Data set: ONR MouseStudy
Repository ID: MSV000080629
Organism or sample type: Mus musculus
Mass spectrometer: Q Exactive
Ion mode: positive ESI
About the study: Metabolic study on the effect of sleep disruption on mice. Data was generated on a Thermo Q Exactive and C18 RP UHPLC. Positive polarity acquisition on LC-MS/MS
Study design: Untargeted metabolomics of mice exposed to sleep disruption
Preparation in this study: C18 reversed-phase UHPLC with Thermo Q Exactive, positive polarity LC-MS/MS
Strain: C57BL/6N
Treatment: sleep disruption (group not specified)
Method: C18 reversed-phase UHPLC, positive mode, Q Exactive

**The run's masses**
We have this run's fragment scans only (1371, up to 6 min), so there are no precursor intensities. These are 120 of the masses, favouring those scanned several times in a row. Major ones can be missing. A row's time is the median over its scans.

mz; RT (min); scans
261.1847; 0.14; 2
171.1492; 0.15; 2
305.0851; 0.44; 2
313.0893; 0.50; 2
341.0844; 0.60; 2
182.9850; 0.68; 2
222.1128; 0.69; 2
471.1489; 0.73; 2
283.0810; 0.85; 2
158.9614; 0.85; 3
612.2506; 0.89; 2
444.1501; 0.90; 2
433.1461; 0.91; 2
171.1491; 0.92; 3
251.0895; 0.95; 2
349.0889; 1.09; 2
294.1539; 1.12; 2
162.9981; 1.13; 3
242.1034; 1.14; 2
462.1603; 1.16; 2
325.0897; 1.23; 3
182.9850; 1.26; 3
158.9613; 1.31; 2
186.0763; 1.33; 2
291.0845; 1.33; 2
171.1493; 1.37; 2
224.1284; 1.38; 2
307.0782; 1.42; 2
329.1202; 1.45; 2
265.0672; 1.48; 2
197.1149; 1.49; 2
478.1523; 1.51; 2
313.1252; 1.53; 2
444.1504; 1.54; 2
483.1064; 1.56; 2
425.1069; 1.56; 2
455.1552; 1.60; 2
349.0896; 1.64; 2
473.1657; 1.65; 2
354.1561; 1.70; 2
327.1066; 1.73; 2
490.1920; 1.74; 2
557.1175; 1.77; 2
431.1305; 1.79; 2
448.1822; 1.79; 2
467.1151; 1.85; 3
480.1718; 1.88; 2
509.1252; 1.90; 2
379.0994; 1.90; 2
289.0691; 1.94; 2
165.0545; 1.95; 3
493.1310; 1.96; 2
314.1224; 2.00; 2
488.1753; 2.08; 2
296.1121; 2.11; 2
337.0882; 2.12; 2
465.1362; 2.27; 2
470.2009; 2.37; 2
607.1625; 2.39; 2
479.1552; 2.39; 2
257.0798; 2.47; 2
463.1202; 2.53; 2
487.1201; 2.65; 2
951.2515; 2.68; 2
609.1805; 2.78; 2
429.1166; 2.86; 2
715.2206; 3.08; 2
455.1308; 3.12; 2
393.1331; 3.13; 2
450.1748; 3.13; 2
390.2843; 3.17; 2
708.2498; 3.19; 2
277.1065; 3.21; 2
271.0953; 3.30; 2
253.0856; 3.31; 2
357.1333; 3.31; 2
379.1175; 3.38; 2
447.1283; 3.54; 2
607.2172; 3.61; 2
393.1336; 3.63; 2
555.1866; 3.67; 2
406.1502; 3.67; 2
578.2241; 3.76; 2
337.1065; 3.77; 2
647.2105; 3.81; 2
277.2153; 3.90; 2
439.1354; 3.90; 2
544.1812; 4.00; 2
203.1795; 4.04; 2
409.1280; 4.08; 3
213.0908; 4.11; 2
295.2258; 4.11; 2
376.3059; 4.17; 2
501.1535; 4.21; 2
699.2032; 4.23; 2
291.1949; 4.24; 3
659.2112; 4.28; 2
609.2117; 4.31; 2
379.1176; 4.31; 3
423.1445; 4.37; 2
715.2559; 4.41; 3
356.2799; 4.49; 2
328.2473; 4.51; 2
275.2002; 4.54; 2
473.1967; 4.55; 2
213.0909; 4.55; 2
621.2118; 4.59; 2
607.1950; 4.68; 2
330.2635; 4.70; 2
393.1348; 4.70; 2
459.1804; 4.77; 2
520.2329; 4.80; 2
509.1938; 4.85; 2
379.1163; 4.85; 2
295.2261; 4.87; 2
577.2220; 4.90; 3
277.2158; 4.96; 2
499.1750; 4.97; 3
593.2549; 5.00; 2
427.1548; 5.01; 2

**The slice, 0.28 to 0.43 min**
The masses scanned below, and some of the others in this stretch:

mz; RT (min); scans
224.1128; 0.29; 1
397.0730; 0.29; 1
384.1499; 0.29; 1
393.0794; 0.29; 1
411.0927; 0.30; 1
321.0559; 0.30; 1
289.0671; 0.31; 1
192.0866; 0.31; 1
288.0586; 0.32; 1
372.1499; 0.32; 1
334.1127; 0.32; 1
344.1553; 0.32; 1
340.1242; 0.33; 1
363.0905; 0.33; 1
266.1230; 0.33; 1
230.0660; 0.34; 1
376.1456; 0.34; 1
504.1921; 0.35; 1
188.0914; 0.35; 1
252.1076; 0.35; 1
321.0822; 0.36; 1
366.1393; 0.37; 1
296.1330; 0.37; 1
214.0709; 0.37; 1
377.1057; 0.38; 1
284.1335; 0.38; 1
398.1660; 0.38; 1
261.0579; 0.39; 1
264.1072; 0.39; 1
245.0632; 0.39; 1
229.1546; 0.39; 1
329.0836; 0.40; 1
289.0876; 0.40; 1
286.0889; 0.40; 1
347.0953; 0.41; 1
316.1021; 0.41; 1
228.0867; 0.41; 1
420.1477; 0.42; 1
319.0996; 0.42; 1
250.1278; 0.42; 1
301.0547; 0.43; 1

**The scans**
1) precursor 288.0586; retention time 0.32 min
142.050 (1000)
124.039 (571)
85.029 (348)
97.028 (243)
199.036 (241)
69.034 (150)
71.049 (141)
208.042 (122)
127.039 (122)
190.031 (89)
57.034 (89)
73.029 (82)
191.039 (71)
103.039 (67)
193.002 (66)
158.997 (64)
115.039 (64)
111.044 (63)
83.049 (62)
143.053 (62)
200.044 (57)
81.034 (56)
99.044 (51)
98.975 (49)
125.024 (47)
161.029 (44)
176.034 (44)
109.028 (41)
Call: By mass alone: 142.050 C6H8NO3+, 115.039 C5H7O3+, 103.039 C4H7O3+, 85.029 C4H5O2+, 73.029 C3H5O2+, 69.034 C4H5O+, 57.034 C3H5O+. Formula: undetermined. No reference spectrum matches.

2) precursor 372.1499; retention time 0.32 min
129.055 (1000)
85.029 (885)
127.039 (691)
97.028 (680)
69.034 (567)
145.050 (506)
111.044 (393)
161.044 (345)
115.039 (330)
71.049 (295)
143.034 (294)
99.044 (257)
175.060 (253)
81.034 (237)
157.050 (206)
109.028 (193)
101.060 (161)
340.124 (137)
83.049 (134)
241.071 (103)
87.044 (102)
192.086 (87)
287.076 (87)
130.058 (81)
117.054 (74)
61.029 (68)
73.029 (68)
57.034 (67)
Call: Ion C13H26NO11+, likely [M+NH4]+ of C13H22O11; structure open.
Peak formulas, by exact mass:
  57.034 = C3H5O+
  61.029 = C2H5O2+
  69.034 = C4H5O+
  71.049 = C4H7O+
  73.029 = C3H5O2+
  81.034 = C5H5O+
  83.049 = C5H7O+
  85.029 = C4H5O2+
  87.044 = C4H7O2+
  97.028 = C5H5O2+
  99.044 = C5H7O2+
  101.060 = C5H9O2+
  109.028 = C6H5O2+
  111.044 = C6H7O2+
  115.039 = C5H7O3+
  117.054 = C5H9O3+
  127.039 = C6H7O3+
  129.055 = C6H9O3+
  143.034 = C6H7O4+
  145.050 = C6H9O4+
  157.050 = C7H9O4+
  161.044 = C6H9O5+
  175.060 = C7H11O5+ loss of C6H15NO6
  192.086 = C7H14NO5+ loss of C6H12O6
  241.071 = C11H13O6+
  287.076 = C12H15O8+
  340.124 = C12H22NO10+ loss of CH4O

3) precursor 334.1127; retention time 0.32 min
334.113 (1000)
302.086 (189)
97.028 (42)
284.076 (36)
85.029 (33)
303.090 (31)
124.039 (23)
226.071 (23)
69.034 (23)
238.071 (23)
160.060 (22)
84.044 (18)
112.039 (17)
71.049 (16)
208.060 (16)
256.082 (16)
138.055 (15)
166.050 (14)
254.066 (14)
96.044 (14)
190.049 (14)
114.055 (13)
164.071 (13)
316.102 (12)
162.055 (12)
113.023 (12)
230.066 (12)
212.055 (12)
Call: Ion formula probably C13H20NO9+.
Peak formulas, by exact mass:
  69.034 = C4H5O+
  71.049 = C4H7O+
  84.044 = C4H6NO+
  85.029 = C4H5O2+
  96.044 = C5H6NO+
  97.028 = C5H5O2+
  112.039 = C5H6NO2+
  113.023 = C5H5O3+
  114.055 = C5H8NO2+
  124.039 = C6H6NO2+
  138.055 = C7H8NO2+ loss of C6H12O7
  160.060 = C6H10NO4+ loss of C7H10O5
  162.055 = C9H8NO2+
  164.071 = C9H10NO2+ loss of C4H10O7
  166.050 = C8H8NO3+ loss of C5H12O6
  190.049 = C10H8NO3+
  208.060 = C10H10NO4+
  212.055 = C9H10NO5+ loss of C4H10O4
  226.071 = C10H12NO5+ loss of C3H8O4
  230.066 = C9H12NO6+ loss of C4H8O3
  238.071 = C11H12NO5+
  254.066 = C11H12NO6+
  256.082 = C11H14NO6+ loss of C2H6O3
  284.076 = C12H14NO7+
  302.086 = C12H16NO8+ loss of CH4O
  316.102 = C13H18NO8+ loss of H2O
  334.113 = C13H20NO9+ precursor

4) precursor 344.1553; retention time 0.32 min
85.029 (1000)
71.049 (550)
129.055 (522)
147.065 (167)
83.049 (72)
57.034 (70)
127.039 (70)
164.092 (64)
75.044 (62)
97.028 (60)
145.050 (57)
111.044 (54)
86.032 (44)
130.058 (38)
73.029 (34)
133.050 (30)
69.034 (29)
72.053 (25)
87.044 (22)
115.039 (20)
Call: Ion C12H26NO10+, likely [M+NH4]+ of C12H22O10; structure open.
Structure candidates for C12H22O10 [M+NH4]+, most likely first:
  Neohesperidose, CC1OC(OC2C(O)OC(CO)C(O)C2O)C(O)C(O)C1O, p=14%
  CC1OC(OC2OC(CO)C(O)C(O)C2O)C(O)C(O)C1O, p=4%
  none of these, p=82%
Peak formulas, by exact mass:
  57.034 = C3H5O+
  71.049 = C4H7O+
  75.044 = C3H7O2+
  83.049 = C5H7O+
  85.029 = C4H5O2+
  97.028 = C5H5O2+
  111.044 = C6H7O2+
  127.039 = C6H7O3+
  129.055 = C6H9O3+
  145.050 = C6H9O4+
  147.065 = C6H11O4+ loss of C6H15NO6
  164.092 = C6H14NO4+ loss of C6H12O6

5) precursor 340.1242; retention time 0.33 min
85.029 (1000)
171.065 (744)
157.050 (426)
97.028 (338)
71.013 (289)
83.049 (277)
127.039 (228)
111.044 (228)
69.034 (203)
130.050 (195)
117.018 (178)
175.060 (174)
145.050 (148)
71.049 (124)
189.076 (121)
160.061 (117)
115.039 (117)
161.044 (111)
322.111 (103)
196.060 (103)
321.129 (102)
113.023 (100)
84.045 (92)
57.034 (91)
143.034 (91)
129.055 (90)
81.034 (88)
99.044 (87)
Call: Ion C12H22NO10+, likely [M+NH4]+ of C12H18O10; structure open.
Structure candidates for C12H18O10 [M+NH4]+, most likely first:
  Lepidimoic acid, CC1OC(O)C(OC2OC(C(=O)O)=CC(O)C2O)C(O)C1O, p=17%
  CC(O)C(O)C(O)C(C=O)OC1OC(C(=O)O)=CC(O)C1O, p=3%
  none of these, p=80%
Peak formulas, by exact mass:
  57.034 = C3H5O+
  69.034 = C4H5O+
  71.013 = C3H3O2+
  71.049 = C4H7O+
  81.034 = C5H5O+
  83.049 = C5H7O+
  85.029 = C4H5O2+
  97.028 = C5H5O2+
  99.044 = C5H7O2+
  111.044 = C6H7O2+
  113.023 = C5H5O3+
  115.039 = C5H7O3+
  117.018 = C4H5O4+
  127.039 = C6H7O3+
  129.055 = C6H9O3+
  143.034 = C6H7O4+ loss of C6H15NO6
  145.050 = C6H9O4+ loss of C6H13NO6
  157.050 = C7H9O4+ loss of C5H13NO6
  160.061 = C6H10NO4+ loss of C6H12O6
  161.044 = C6H9O5+ loss of C6H13NO5
  171.065 = C8H11O4+ loss of C4H11NO6
  175.060 = C7H11O5+ loss of C5H11NO5
  189.076 = C8H13O5+ loss of C4H9NO5
  196.060 = C9H10NO4+

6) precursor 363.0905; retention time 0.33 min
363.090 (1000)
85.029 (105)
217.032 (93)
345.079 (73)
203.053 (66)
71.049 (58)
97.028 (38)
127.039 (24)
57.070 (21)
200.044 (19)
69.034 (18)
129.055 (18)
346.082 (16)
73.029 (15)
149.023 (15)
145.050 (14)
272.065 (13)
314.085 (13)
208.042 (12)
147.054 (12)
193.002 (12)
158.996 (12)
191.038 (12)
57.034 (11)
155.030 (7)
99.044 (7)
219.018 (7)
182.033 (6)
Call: Ion formula probably C12H20NaO11+. This ion alone may not settle the call.
Peak formulas, by exact mass:
  57.034 = C3H5O+
  57.070 = C4H9+
  69.034 = C4H5O+
  71.049 = C4H7O+
  73.029 = C3H5O2+
  85.029 = C4H5O2+
  97.028 = C5H5O2+
  99.044 = C5H7O2+
  127.039 = C6H7O3+
  129.055 = C6H9O3+
  145.050 = C6H9O4+
  149.023 = C8H5O3+
  203.053 = C6H12NaO6+ loss of C6H8O5
  217.032 = C6H10NaO7+ loss of C6H10O4
  345.079 = C12H18NaO10+ loss of H2O
  363.090 = C12H20NaO11+ precursor

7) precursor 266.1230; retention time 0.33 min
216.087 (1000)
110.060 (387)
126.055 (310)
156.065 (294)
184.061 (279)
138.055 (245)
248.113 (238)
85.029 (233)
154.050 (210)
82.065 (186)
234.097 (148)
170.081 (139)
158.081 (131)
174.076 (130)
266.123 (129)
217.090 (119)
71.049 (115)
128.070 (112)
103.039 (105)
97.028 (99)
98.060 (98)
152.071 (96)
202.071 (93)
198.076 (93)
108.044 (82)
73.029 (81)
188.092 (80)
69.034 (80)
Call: Composition C10H20NO7+; not identified further.
Peak formulas, by exact mass:
  69.034 = C4H5O+ loss of C6H15NO6
  71.049 = C4H7O+ loss of C6H13NO6
  73.029 = C3H5O2+ loss of C7H15NO5
  82.065 = C5H8N+ loss of C5H12O7
  85.029 = C4H5O2+ loss of C6H15NO5
  97.028 = C5H5O2+
  98.060 = C5H8NO+ loss of C5H12O6
  103.039 = C4H7O3+ loss of C6H13NO4
  108.044 = C6H6NO+
  110.060 = C6H8NO+
  126.055 = C6H8NO2+
  128.070 = C6H10NO2+ loss of C4H10O5
  138.055 = C7H8NO2+
  152.071 = C8H10NO2+
  154.050 = C7H8NO3+
  156.065 = C7H10NO3+
  158.081 = C7H12NO3+ loss of C3H8O4
  170.081 = C8H12NO3+
  174.076 = C7H12NO4+ loss of C3H8O3
  184.061 = C8H10NO4+
  188.092 = C8H14NO4+ loss of C2H6O3
  198.076 = C9H12NO4+
  202.071 = C8H12NO5+
  216.087 = C9H14NO5+
  234.097 = C9H16NO6+ loss of CH4O
  248.113 = C10H18NO6+ loss of H2O
  266.123 = C10H20NO7+ precursor

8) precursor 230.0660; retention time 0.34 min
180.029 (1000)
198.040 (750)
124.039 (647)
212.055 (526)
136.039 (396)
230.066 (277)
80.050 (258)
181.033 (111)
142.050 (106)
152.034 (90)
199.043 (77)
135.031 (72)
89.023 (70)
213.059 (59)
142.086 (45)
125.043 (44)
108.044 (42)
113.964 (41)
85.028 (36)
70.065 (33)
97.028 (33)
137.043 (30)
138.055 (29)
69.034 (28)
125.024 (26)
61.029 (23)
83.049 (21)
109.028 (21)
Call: Composition C9H12NO6+; not identified further.
Peak formulas, by exact mass:
  80.050 = C5H6N+ loss of C4H6O6
  89.023 = C3H5O3+ loss of C6H7NO3
  108.044 = C6H6NO+ loss of C3H6O5
  124.039 = C6H6NO2+ loss of C3H6O4
  136.039 = C7H6NO2+ loss of C2H6O4
  142.050 = C6H8NO3+ loss of C3H4O3
  142.086 = C7H12NO2+ loss of C2O4
  152.034 = C7H6NO3+ loss of C2H6O3
  180.029 = C8H6NO4+
  198.040 = C8H8NO5+ loss of CH4O
  212.055 = C9H10NO5+ loss of H2O
  230.066 = C9H12NO6+ precursor

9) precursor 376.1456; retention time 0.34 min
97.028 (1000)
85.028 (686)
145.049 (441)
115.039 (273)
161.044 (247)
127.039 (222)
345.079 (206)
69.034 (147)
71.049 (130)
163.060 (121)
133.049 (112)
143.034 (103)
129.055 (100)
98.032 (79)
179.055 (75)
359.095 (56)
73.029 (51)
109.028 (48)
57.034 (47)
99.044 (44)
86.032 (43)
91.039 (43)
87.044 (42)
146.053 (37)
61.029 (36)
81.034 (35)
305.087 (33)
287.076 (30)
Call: Ion C12H26NO12+, likely [M+NH4]+ of C12H22O12; structure open.
Structure candidates for C12H22O12 [M+NH4]+, most likely first:
  Lactobionic acid, O=C(O)C(O)C(O)C(OC1OC(CO)C(O)C(O)C1O)C(O)CO, p=27%
  OC1C(O)C(O)C(OOC2C(O)C(O)C(O)C(O)C2O)C(O)C1O, p=6%
  OCC1OC(O)C(O)C(O)C1OC1OC(O)(CO)C(O)C(O)C1O, p=4%
  OC1OC(COOC2C(O)C(O)C(O)C(O)C2O)C(O)C(O)C1O, p=3%
  none of these, p=60%
Peak formulas, by exact mass:
  57.034 = C3H5O+
  69.034 = C4H5O+
  71.049 = C4H7O+
  73.029 = C3H5O2+
  85.028 = C4H5O2+
  87.044 = C4H7O2+
  91.039 = C3H7O3+
  97.028 = C5H5O2+
  99.044 = C5H7O2+
  109.028 = C6H5O2+
  115.039 = C5H7O3+
  127.039 = C6H7O3+
  129.055 = C6H9O3+
  133.049 = C5H9O4+
  143.034 = C6H7O4+
  145.049 = C6H9O4+
  161.044 = C6H9O5+
  163.060 = C6H11O5+
  179.055 = C6H11O6+ loss of C6H15NO6

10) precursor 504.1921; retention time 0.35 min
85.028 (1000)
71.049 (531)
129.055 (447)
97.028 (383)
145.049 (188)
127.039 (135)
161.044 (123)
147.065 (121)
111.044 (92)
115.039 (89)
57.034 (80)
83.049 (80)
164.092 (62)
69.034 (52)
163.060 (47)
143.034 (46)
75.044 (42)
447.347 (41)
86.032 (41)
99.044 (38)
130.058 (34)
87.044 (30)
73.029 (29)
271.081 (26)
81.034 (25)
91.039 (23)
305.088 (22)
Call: Ion C18H34NO15+, likely [M+NH4]+ of C18H30O15; structure open. Class: Organooxygen compounds.
Peak formulas, by exact mass:
  57.034 = C3H5O+
  69.034 = C4H5O+
  71.049 = C4H7O+
  75.044 = C3H7O2+
  83.049 = C5H7O+
  85.028 = C4H5O2+
  97.028 = C5H5O2+
  111.044 = C6H7O2+
  115.039 = C5H7O3+
  127.039 = C6H7O3+
  129.055 = C6H9O3+
  143.034 = C6H7O4+
  145.049 = C6H9O4+
  147.065 = C6H11O4+
  161.044 = C6H9O5+
  163.060 = C6H11O5+
  164.092 = C6H14NO4+

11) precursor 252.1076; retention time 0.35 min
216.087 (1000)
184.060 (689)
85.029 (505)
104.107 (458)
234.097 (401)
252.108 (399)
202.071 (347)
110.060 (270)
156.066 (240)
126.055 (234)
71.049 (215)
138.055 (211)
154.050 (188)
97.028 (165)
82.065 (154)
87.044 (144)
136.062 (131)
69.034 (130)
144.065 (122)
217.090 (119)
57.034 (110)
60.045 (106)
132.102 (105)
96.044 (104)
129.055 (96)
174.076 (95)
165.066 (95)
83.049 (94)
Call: Ion C9H18NO7+, likely [M+H]+ of C9H17NO7; structure open.
Peak formulas, by exact mass:
  57.034 = C3H5O+ loss of C6H13NO6
  60.045 = C2H6NO+ loss of C7H12O6
  69.034 = C4H5O+ loss of C5H13NO6
  71.049 = C4H7O+ loss of C5H11NO6
  82.065 = C5H8N+ loss of C4H10O7
  83.049 = C5H7O+ loss of C4H11NO6
  85.029 = C4H5O2+ loss of C5H13NO5
  87.044 = C4H7O2+ loss of C5H11NO5
  96.044 = C5H6NO+
  97.028 = C5H5O2+
  104.107 = C5H14NO+ loss of C4H4O6
  110.060 = C6H8NO+
  126.055 = C6H8NO2+
  129.055 = C6H9O3+ loss of C3H9NO4
  132.102 = C6H14NO2+ loss of C3H4O5
  138.055 = C7H8NO2+
  144.065 = C6H10NO3+ loss of C3H8O4
  154.050 = C7H8NO3+
  156.066 = C7H10NO3+
  174.076 = C7H12NO4+ loss of C2H6O3
  184.060 = C8H10NO4+
  202.071 = C8H12NO5+
  216.087 = C9H14NO5+ loss of 2 H2O
  234.097 = C9H16NO6+ loss of H2O
  252.108 = C9H18NO7+ precursor

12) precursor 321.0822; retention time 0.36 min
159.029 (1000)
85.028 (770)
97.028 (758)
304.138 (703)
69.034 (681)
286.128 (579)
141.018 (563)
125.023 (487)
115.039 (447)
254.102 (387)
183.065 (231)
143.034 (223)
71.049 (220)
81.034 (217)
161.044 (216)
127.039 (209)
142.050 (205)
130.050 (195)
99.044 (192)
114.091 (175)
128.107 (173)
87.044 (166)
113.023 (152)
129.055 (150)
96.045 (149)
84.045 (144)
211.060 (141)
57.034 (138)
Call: Ion formula probably C12H17O10+.
Peak formulas, by exact mass:
  57.034 = C3H5O+
  69.034 = C4H5O+
  71.049 = C4H7O+
  81.034 = C5H5O+
  85.028 = C4H5O2+
  87.044 = C4H7O2+
  97.028 = C5H5O2+
  99.044 = C5H7O2+
  113.023 = C5H5O3+
  115.039 = C5H7O3+
  125.023 = C6H5O3+ loss of C6H12O7
  127.039 = C6H7O3+ loss of C6H10O7
  129.055 = C6H9O3+ loss of C6H8O7
  141.018 = C6H5O4+ loss of C6H12O6
  143.034 = C6H7O4+ loss of C6H10O6
  159.029 = C6H7O5+ loss of C6H10O5
  161.044 = C6H9O5+ loss of C6H8O5
  183.065 = C9H11O4+ loss of C3H6O6
  211.060 = C10H11O5+ loss of C2H6O5

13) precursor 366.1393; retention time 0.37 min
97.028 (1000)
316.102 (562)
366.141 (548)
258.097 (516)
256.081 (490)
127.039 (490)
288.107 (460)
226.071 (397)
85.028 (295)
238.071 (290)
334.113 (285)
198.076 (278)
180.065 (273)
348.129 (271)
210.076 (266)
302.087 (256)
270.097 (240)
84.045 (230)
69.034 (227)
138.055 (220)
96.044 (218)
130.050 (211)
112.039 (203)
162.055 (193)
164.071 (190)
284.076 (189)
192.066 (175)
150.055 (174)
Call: Ion C14H24NO10+, likely [M+H]+ of C14H23NO10; structure open.
Peak formulas, by exact mass:
  69.034 = C4H5O+
  84.045 = C4H6NO+
  85.028 = C4H5O2+
  96.044 = C5H6NO+
  97.028 = C5H5O2+
  112.039 = C5H6NO2+
  127.039 = C6H7O3+
  130.050 = C5H8NO3+
  138.055 = C7H8NO2+
  150.055 = C8H8NO2+
  162.055 = C9H8NO2+
  164.071 = C9H10NO2+
  180.065 = C9H10NO3+
  192.066 = C10H10NO3+
  198.076 = C9H12NO4+ loss of C5H12O6
  238.071 = C11H12NO5+
  256.081 = C11H14NO6+
  258.097 = C11H16NO6+ loss of C3H8O4
  270.097 = C12H16NO6+
  284.076 = C12H14NO7+
  288.107 = C12H18NO7+ loss of C2H6O3
  302.087 = C12H16NO8+
  316.102 = C13H18NO8+
  334.113 = C13H20NO9+ loss of CH4O
  348.129 = C14H22NO9+ loss of H2O
  366.141 = C14H24NO10+ precursor

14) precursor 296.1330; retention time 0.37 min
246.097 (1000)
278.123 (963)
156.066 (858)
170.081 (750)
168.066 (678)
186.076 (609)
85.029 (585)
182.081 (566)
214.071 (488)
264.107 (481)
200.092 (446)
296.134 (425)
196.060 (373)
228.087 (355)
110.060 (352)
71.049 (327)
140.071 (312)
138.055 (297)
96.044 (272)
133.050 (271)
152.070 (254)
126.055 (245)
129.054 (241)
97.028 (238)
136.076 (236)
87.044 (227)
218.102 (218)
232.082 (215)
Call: Ion formula probably C11H22NO8+.
Structure candidates for C11H21NO8 [M+H]+, most likely first:
  COC(=O)C1(OC)CC(O)C(N)C(C(O)C(O)CO)O1, p=11%
  N-acetyl-beta-neuraminol, CC(=O)NC1C(O)CC(O)(CO)OC1C(O)C(O)CO, p=7%
  CNC1C(O)CC(OC)(C(=O)O)OC1C(O)C(O)CO (in silico), p=5%
  none of these, p=77%
Peak formulas, by exact mass:
  71.049 = C4H7O+
  85.029 = C4H5O2+
  87.044 = C4H7O2+
  96.044 = C5H6NO+
  97.028 = C5H5O2+
  110.060 = C6H8NO+
  126.055 = C6H8NO2+
  129.054 = C6H9O3+ loss of C5H13NO5
  133.050 = C5H9O4+ loss of C6H13NO4
  136.076 = C8H10NO+
  138.055 = C7H8NO2+
  140.071 = C7H10NO2+
  152.070 = C8H10NO2+
  156.066 = C7H10NO3+
  168.066 = C8H10NO3+
  170.081 = C8H12NO3+
  182.081 = C9H12NO3+
  186.076 = C8H12NO4+
  196.060 = C9H10NO4+
  200.092 = C9H14NO4+
  214.071 = C9H12NO5+
  218.102 = C9H16NO5+ loss of C2H6O3
  228.087 = C10H14NO5+
  232.082 = C9H14NO6+
  246.097 = C10H16NO6+
  264.107 = C10H18NO7+ loss of CH4O
  278.123 = C11H20NO7+ loss of H2O
  296.134 = C11H22NO8+ precursor

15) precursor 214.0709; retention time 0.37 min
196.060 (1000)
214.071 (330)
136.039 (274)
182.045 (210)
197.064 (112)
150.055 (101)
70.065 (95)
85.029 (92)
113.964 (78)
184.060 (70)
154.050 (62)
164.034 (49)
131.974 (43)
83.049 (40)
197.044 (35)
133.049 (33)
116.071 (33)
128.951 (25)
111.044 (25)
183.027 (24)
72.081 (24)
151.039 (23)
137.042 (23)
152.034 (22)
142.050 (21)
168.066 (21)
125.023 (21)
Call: Composition C9H12NO5+; not identified further.
Peak formulas, by exact mass:
  70.065 = C4H8N+ loss of C5H4O5
  85.029 = C4H5O2+ loss of C5H7NO3
  136.039 = C7H6NO2+ loss of C2H6O3
  150.055 = C8H8NO2+ loss of CH2O2 + H2O
  154.050 = C7H8NO3+ loss of C2H4O2
  164.034 = C8H6NO3+
  182.045 = C8H8NO4+ loss of CH4O
  184.060 = C8H10NO4+ loss of CH2O
  196.060 = C9H10NO4+ loss of H2O
  214.071 = C9H12NO5+ precursor

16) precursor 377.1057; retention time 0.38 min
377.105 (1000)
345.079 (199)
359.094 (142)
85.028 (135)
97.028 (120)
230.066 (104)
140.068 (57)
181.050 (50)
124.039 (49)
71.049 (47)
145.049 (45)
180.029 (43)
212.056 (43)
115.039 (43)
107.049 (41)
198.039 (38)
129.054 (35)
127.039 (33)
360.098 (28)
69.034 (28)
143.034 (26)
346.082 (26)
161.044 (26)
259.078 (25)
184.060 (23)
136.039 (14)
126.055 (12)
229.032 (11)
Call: Elutes with scan 2, and the two masses fit one molecule, C13H22O11, as [M+NH4]+ there and [M+Na]+ here. That would make the ion C13H22NaO11+.
Peak formulas, by exact mass:
  69.034 = C4H5O+
  71.049 = C4H7O+
  85.028 = C4H5O2+
  97.028 = C5H5O2+
  107.049 = C7H7O+
  115.039 = C5H7O3+
  127.039 = C6H7O3+
  129.054 = C6H9O3+
  143.034 = C6H7O4+
  145.049 = C6H9O4+
  161.044 = C6H9O5+
  181.050 = C9H9O4+
  229.032 = C7H10NaO7+ loss of C6H12O4
  259.078 = C9H16NaO7+ loss of C4H6O4
  345.079 = C12H18NaO10+ loss of CH4O
  359.094 = C13H20NaO10+ loss of H2O
  377.105 = C13H22NaO11+ precursor

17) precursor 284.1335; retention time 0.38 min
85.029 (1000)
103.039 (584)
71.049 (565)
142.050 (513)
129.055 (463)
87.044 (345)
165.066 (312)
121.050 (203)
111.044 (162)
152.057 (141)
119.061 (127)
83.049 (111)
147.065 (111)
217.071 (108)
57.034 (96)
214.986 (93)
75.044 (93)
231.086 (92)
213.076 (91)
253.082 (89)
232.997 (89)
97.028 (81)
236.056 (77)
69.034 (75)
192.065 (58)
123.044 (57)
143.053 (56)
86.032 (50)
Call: Ion formula probably C10H22NO8+. This ion alone may not settle the call.
Peak formulas, by exact mass:
  57.034 = C3H5O+
  69.034 = C4H5O+
  71.049 = C4H7O+
  75.044 = C3H7O2+
  83.049 = C5H7O+
  85.029 = C4H5O2+
  87.044 = C4H7O2+ loss of C6H15NO6
  97.028 = C5H5O2+
  103.039 = C4H7O3+ loss of C6H15NO5
  111.044 = C6H7O2+
  121.050 = C4H9O4+ loss of C6H13NO4
  123.044 = C7H7O2+
  129.055 = C6H9O3+
  142.050 = C6H8NO3+
  147.065 = C6H11O4+ loss of C4H11NO4
  213.076 = C10H13O5+
  217.071 = C9H13O6+
  231.086 = C10H15O6+ loss of 2 H2O + NH3

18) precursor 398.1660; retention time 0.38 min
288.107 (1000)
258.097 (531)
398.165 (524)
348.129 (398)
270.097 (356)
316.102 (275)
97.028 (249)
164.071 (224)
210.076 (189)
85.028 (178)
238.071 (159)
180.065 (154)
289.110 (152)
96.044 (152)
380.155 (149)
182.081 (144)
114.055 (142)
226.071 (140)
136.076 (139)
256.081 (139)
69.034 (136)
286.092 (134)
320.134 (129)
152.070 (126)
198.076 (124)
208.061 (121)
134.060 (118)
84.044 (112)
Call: Ion C15H28NO11+, likely [M+H]+ of C15H27NO11; structure open.
Structure candidates for C15H27NO11 [M+H]+, most likely first:
  beta-Galp-(1->4)-GlcpNAc-OMe, COC1OC(CO)C(OC2OC(CO)C(O)C(O)C2O)C(O)C1NC(C)=O, p=8%
  COC1OC(CO)C(O)C(OC2OC(CO)C(O)C(O)C2NC(C)=O)C1O, p=5%
  COC1OC(CO)C(O)C(OC2OC(CO)C(O)C(O)C2O)C1NC(C)=O, p=4%
  COC1C(OC2C(CO)OC(O)C(NC(C)=O)C2O)OC(CO)C(O)C1O, p=4%
  none of these, p=79%
Peak formulas, by exact mass:
  69.034 = C4H5O+
  84.044 = C4H6NO+
  85.028 = C4H5O2+
  96.044 = C5H6NO+
  97.028 = C5H5O2+
  114.055 = C5H8NO2+
  134.060 = C8H8NO+
  136.076 = C8H10NO+
  152.070 = C8H10NO2+
  164.071 = C9H10NO2+
  180.065 = C9H10NO3+
  182.081 = C9H12NO3+
  198.076 = C9H12NO4+
  208.061 = C10H10NO4+
  210.076 = C10H12NO4+
  270.097 = C12H16NO6+
  286.092 = C12H16NO7+
  288.107 = C12H18NO7+
  316.102 = C13H18NO8+
  320.134 = C13H22NO8+ loss of C2H6O3
  348.129 = C14H22NO9+
  380.155 = C15H26NO10+ loss of H2O
  398.165 = C15H28NO11+ precursor

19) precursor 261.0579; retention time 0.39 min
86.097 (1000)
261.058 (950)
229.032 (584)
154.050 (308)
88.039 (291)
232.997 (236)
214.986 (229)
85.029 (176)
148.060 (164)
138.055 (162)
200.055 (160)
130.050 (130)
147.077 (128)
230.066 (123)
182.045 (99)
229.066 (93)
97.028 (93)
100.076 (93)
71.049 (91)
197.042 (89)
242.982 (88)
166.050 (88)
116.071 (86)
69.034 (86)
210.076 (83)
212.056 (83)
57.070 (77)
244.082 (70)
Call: Losses from the precursor: CH4O to 229.032. By mass alone: 130.050 C5H8NO3+, 88.039 C3H6NO2+, 85.029 C4H5O2+, 57.070 C4H9+. Formula: undetermined. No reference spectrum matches.

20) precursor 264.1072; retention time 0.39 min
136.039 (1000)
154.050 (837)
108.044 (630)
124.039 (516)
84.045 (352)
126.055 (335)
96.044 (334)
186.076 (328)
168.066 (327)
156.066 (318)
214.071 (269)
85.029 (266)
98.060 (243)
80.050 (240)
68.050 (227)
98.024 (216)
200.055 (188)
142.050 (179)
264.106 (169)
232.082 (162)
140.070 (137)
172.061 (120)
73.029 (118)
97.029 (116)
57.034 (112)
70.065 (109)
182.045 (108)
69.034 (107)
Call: Composition C10H18NO7+; not identified further.
Peak formulas, by exact mass:
  57.034 = C3H5O+
  68.050 = C4H6N+ loss of C6H12O7
  69.034 = C4H5O+ loss of C6H13NO6
  70.065 = C4H8N+ loss of C6H10O7
  73.029 = C3H5O2+ loss of C7H13NO5
  80.050 = C5H6N+ loss of C5H12O7
  84.045 = C4H6NO+ loss of C6H12O6
  85.029 = C4H5O2+ loss of C6H13NO5
  96.044 = C5H6NO+ loss of C5H12O6
  97.029 = C5H5O2+ loss of C5H13NO5
  98.024 = C4H4NO2+ loss of C6H14O5
  98.060 = C5H8NO+ loss of C5H10O6
  108.044 = C6H6NO+
  124.039 = C6H6NO2+
  126.055 = C6H8NO2+ loss of C4H10O5
  136.039 = C7H6NO2+
  140.070 = C7H10NO2+ loss of C3H8O5
  142.050 = C6H8NO3+ loss of C4H10O4
  154.050 = C7H8NO3+
  156.066 = C7H10NO3+ loss of C3H8O4
  168.066 = C8H10NO3+
  172.061 = C7H10NO4+ loss of C3H8O3
  182.045 = C8H8NO4+
  186.076 = C8H12NO4+ loss of C2H6O3
  200.055 = C8H10NO5+
  214.071 = C9H12NO5+
  232.082 = C9H14NO6+ loss of CH4O
  264.106 = C10H18NO7+ precursor

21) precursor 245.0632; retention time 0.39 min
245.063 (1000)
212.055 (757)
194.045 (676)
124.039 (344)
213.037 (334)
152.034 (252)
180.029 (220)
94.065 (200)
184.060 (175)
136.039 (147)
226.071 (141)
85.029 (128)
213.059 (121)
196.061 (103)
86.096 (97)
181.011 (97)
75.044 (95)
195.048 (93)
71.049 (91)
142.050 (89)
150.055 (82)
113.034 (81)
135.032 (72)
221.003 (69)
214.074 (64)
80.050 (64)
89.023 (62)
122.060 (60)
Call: Losses from the precursor: CH4O to 213.037. By mass alone: 142.050 C6H8NO3+, 113.034 C4H5N2O2+, 94.065 C6H8N+, 89.023 C3H5O3+, 85.029 C4H5O2+, 80.050 C5H6N+, 75.044 C3H7O2+. Formula: undetermined. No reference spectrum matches.

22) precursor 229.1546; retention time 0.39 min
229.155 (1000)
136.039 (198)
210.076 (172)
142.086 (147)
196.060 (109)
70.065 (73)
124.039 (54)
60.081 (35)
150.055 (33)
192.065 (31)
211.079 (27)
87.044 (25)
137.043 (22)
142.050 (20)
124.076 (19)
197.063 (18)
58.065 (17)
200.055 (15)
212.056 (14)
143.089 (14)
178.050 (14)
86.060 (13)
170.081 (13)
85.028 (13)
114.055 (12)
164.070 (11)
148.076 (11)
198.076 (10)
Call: Ion formula probably C11H21N2O3+. A better scan would help confirm this.

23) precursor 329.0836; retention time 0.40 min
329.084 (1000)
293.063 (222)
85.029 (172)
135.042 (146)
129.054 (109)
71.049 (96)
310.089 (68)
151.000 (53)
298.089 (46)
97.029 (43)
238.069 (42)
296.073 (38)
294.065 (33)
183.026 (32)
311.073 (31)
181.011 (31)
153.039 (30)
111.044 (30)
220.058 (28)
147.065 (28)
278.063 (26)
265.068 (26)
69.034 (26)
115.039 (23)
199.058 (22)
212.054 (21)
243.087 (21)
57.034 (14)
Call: Ion formula probably C12H18NaO9+.
Peak formulas, by exact mass:
  57.034 = C3H5O+
  69.034 = C4H5O+
  71.049 = C4H7O+
  85.029 = C4H5O2+
  97.029 = C5H5O2+
  111.044 = C6H7O2+
  115.039 = C5H7O3+
  129.054 = C6H9O3+
  135.042 = C6H8NaO2+ loss of C6H10O7
  147.065 = C6H11O4+ loss of C6H7NaO5
  151.000 = C5H4NaO4+ loss of C7H14O5
  153.039 = C4H9O6+ loss of C8H9NaO3
  181.011 = C6H6NaO5+ loss of C6H12O4
  183.026 = C6H8NaO5+ loss of C6H10O4
  199.058 = C7H12NaO5+ loss of C5H6O4
  243.087 = C11H15O6+ loss of CH3NaO3
  265.068 = C11H14NaO6+ loss of CH2O2 + H2O
  278.063 = C10H14O9+•
  311.073 = C12H16NaO8+ loss of H2O
  329.084 = C12H18NaO9+ precursor

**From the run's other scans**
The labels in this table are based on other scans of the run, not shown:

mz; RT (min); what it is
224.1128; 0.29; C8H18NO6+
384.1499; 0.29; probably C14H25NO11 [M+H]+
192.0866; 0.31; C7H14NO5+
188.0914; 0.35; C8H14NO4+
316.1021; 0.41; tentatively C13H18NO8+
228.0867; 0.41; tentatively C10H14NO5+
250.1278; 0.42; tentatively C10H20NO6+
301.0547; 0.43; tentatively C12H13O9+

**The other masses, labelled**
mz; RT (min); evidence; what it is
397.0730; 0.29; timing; probably [M+K]+ of the molecule that gives 376.1456 (C12H22O12)
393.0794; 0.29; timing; probably [M+K]+ of the molecule that gives 372.1499 (C13H22O11)
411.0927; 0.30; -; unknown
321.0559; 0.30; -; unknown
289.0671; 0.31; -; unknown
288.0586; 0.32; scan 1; unknown
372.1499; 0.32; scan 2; probably C13H22O11 [M+NH4]+
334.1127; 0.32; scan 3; tentatively C13H20NO9+
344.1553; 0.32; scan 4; probably C12H22O10 [M+NH4]+
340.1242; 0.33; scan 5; probably C12H18O10 [M+NH4]+
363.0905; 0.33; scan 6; tentatively C12H20NaO11+
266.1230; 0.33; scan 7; C10H20NO7+
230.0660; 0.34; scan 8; C9H12NO6+
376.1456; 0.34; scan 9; probably C12H22O12 [M+NH4]+
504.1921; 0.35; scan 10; probably C18H30O15 [M+NH4]+
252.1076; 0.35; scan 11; probably C9H17NO7 [M+H]+
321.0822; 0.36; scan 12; tentatively C12H17O10+
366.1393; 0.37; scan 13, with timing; probably [M+H-H2O]+ of the molecule that gives 384.1499 (C14H25NO11)
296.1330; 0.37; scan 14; tentatively C11H22NO8+
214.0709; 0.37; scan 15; C9H12NO5+
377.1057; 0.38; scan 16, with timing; probably [M+Na]+ of the molecule that gives 372.1499 (C13H22O11)
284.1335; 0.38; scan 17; tentatively C10H22NO8+
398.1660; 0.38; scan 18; probably C15H27NO11 [M+H]+
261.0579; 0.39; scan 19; unknown
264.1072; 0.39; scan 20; C10H18NO7+
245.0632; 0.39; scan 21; unknown
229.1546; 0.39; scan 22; tentatively C11H21N2O3+
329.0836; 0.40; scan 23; tentatively C12H18NaO9+
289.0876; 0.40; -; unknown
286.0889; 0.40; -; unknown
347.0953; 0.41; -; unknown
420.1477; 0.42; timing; probably [M+Na]+ of the molecule that gives 398.1660 (C15H27NO11)
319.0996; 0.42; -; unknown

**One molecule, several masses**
- At 0.29 min, 2 masses probably come from one molecule, C14H25NO11: 384.1499 [M+H]+ and 366.1393 [M+H-H2O]+.
- At 0.32 min, 3 masses probably come from one molecule, C13H22O11: 372.1499 [M+NH4]+, 377.1057 [M+Na]+ and 393.0794 [M+K]+.
- At 0.34 min, 2 masses probably come from one molecule, C12H22O12: 376.1456 [M+NH4]+ and 397.0730 [M+K]+.
- At 0.38 min, 2 masses probably come from one molecule, C15H27NO11: 398.1660 [M+H]+ and 420.1477 [M+Na]+.